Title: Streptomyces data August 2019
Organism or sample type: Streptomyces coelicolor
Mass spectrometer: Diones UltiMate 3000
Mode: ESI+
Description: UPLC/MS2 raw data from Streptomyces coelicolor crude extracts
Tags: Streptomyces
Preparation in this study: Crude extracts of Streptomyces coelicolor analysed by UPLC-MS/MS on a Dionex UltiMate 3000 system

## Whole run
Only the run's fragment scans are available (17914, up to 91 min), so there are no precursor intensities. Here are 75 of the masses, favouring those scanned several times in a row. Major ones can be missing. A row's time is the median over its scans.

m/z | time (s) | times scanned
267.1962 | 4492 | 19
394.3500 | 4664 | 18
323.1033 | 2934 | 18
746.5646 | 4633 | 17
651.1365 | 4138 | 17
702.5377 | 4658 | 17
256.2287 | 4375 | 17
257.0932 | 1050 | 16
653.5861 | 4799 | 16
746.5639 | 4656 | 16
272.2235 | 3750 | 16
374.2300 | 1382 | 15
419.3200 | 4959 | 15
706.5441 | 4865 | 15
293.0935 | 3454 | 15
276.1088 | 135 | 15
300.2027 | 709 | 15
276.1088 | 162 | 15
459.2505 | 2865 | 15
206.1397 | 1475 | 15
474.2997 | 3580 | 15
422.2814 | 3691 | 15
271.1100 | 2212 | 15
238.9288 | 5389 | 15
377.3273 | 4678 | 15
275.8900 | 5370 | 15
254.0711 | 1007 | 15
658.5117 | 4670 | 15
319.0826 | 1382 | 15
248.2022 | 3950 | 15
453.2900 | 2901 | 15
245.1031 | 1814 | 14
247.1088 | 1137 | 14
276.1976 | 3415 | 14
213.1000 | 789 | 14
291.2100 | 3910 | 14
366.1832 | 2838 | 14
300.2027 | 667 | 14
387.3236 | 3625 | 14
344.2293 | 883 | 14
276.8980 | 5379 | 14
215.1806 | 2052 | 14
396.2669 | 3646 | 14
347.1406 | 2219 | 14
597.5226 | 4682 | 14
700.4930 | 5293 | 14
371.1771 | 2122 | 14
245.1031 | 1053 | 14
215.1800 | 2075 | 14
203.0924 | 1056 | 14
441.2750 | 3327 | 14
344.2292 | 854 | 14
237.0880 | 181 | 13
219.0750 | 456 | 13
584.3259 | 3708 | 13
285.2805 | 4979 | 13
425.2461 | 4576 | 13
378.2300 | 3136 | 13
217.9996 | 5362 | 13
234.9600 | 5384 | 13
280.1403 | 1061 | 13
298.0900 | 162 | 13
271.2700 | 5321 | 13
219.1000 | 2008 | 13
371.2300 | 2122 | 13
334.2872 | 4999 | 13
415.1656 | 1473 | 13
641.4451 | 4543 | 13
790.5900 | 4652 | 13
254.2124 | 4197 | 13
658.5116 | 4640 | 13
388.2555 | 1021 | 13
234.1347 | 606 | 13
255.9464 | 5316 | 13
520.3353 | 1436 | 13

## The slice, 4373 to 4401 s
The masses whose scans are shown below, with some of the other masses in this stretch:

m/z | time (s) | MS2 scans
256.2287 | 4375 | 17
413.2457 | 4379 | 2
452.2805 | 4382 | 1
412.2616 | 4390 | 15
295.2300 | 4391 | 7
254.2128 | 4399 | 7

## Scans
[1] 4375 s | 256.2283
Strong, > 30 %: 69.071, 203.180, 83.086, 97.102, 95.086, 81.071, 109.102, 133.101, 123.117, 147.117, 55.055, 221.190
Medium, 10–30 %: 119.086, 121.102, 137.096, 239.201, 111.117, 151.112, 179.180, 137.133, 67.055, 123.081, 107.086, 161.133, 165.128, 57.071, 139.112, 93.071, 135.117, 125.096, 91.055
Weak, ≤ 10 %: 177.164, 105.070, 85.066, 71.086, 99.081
Likely formula C15H26O2 ([M+NH4]+, ion C15H30NO2+).
Assigned peaks: m/z 179.180 C13H23+ (C2H7NO2 lost); m/z 177.164 C13H21+; m/z 161.133 C12H17+; m/z 139.112 C9H15O+ (C6H15NO lost); m/z 137.133 C10H17+ (C5H13NO2 lost); m/z 137.096 C9H13O+; m/z 135.117 C10H15+; m/z 133.101 C10H13+; m/z 125.096 C8H13O+ (C7H17NO lost); m/z 123.117 C9H15+ (C6H15NO2 lost); m/z 123.081 C8H11O+; m/z 121.102 C9H13+; m/z 119.086 C9H11+; m/z 111.117 C8H15+ (C7H15NO2 lost); m/z 109.102 C8H13+ (C7H17NO2 lost); m/z 107.086 C8H11+; m/z 105.070 C8H9+; m/z 99.081 C6H11O+ (C9H19NO lost); m/z 97.102 C7H13+ (C8H17NO2 lost); m/z 95.086 C7H11+ (C8H19NO2 lost); m/z 93.071 C7H9+; m/z 91.055 C7H7+; m/z 85.066 C5H9O+ (C10H21NO lost); m/z 83.086 C6H11+ (C9H19NO2 lost); m/z 81.071 C6H9+ (C9H21NO2 lost); m/z 71.086 C5H11+ (C10H19NO2 lost); m/z 69.071 C5H9+ (C10H21NO2 lost); m/z 67.055 C5H7+ (C10H23NO2 lost); m/z 57.071 C4H9+ (C11H21NO2 lost); m/z 55.055 C4H7+

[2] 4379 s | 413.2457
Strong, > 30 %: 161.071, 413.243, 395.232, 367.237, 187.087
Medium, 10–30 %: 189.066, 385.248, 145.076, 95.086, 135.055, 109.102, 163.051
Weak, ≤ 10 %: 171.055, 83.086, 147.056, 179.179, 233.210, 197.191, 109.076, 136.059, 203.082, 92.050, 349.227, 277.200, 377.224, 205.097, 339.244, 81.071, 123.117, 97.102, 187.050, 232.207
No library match. No formula scored well. By mass alone: 163.051 C8H7N2O2+, 123.117 C9H15+, 109.102 C8H13+, 109.076 C6H9N2+, 95.086 C7H11+, 92.050 C6H6N+, 83.086 C6H11+, 81.071 C6H9+.

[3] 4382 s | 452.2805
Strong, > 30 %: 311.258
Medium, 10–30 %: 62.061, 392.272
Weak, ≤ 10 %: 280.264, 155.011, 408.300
The ion is C21H43NO7P+.

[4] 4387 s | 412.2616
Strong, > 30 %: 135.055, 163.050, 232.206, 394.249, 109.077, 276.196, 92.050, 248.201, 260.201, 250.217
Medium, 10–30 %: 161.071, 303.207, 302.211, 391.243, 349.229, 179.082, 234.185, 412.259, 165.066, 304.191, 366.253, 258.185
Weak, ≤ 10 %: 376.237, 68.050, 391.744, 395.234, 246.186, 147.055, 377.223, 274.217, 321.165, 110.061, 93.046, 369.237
Ion formula probably C24H34N3O3+.

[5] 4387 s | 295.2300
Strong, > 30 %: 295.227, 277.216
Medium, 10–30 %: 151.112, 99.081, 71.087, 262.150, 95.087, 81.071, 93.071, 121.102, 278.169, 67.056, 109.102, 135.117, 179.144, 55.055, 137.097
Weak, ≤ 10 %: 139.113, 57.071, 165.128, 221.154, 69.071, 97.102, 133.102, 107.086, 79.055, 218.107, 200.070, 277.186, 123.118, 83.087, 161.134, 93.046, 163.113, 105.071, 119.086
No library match. No formula scored well. By mass alone: 95.087 C7H11+, 93.071 C7H9+, 79.055 C6H7+.

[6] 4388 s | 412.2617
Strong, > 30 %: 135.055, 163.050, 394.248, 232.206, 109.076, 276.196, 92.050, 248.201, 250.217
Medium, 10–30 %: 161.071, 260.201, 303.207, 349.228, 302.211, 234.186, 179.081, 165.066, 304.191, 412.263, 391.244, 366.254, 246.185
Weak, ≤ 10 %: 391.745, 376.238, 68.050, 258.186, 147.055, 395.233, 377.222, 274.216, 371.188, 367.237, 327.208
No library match. No formula scored well. By mass alone: 109.076 C6H9N2+, 92.050 C6H6N+.

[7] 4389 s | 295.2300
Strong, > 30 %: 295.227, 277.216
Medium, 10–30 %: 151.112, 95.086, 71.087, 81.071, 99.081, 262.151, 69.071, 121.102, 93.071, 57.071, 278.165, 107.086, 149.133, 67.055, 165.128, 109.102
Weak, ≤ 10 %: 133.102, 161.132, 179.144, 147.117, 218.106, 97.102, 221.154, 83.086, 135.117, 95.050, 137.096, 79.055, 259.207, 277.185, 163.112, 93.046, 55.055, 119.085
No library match. No formula scored well. By mass alone: 95.086 C7H11+, 95.050 C6H7O+, 93.071 C7H9+, 83.086 C6H11+, 81.071 C6H9+, 79.055 C6H7+, 69.071 C5H9+, 67.055 C5H7+.

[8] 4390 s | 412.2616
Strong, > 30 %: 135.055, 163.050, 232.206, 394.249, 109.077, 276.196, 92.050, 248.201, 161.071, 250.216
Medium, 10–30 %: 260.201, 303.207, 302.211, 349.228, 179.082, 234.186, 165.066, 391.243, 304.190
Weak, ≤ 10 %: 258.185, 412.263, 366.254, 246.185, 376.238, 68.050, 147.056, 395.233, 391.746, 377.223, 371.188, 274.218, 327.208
Ion formula probably C24H34N3O3+.
Assigned peaks: m/z 412.263 precursor; m/z 349.228 C23H29N2O+ (CH5NO2 lost); m/z 179.082 C9H11N2O2+; m/z 165.066 C8H9N2O2+; m/z 163.050 C8H7N2O2+; m/z 161.071 C9H9N2O+; m/z 147.056 C8H7N2O+; m/z 135.055 C7H7N2O+; m/z 109.077 C6H9N2+; m/z 92.050 C6H6N+; m/z 68.050 C4H6N+

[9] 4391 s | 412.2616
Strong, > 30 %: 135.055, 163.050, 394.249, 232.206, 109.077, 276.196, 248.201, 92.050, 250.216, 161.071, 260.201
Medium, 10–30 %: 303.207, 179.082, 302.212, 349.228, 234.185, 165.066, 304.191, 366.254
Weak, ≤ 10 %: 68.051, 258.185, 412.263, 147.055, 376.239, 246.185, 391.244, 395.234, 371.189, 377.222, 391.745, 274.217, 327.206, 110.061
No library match. No formula scored well. By mass alone: 109.077 C6H9N2+, 92.050 C6H6N+.

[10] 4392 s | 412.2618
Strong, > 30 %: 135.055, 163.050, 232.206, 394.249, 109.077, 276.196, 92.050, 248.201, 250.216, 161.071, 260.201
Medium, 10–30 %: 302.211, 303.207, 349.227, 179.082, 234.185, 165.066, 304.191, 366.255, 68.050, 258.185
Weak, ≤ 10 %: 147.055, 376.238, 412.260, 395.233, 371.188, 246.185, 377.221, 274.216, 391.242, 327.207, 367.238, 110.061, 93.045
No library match. No formula scored well. By mass alone: 109.077 C6H9N2+, 92.050 C6H6N+, 68.050 C4H6N+.

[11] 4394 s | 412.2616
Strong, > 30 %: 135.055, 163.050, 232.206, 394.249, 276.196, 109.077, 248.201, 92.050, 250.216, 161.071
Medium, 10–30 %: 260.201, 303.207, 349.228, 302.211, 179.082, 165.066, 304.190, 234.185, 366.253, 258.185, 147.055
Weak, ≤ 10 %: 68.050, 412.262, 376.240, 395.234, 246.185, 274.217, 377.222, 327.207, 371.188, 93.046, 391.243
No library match. No formula scored well. By mass alone: 109.077 C6H9N2+, 92.050 C6H6N+.

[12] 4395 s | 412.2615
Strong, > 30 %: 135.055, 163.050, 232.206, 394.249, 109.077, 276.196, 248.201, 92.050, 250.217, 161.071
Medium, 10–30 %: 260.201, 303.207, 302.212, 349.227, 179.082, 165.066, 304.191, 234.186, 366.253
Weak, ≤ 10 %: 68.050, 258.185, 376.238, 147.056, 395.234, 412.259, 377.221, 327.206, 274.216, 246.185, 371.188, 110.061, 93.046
Ion formula probably C24H34N3O3+.

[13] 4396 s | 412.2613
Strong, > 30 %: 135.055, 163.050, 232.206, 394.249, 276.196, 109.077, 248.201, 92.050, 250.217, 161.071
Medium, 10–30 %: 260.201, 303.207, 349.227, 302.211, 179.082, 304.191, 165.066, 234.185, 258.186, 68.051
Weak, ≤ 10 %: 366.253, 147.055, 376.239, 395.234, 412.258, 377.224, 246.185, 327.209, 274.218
Ion formula probably C24H34N3O3+.

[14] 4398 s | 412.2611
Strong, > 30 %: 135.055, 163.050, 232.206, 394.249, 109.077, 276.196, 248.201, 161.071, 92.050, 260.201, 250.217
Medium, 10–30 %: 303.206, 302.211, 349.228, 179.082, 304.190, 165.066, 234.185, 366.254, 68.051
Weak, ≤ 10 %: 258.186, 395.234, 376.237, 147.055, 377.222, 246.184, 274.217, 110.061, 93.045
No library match. No formula scored well. By mass alone: 109.077 C6H9N2+, 92.050 C6H6N+.

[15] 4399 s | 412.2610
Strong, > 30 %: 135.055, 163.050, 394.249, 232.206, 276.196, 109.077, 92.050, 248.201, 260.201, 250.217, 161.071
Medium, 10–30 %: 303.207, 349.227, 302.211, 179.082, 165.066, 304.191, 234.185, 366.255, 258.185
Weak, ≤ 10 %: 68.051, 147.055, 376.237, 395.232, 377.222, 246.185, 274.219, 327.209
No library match. No formula scored well. Precursor loses CH2O2 to 366.255. By mass alone: 109.077 C6H9N2+, 92.050 C6H6N+.

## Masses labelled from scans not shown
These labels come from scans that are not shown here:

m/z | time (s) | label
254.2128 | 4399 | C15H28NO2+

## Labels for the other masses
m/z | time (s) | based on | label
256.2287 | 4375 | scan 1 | probably C15H26O2 [M+NH4]+
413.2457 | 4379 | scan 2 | not assigned
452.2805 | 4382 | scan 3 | probably C21H43NO7P+
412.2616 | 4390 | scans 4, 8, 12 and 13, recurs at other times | tentatively C24H34N3O3+ (perhaps background, or a peak's tail)
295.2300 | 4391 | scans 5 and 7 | not assigned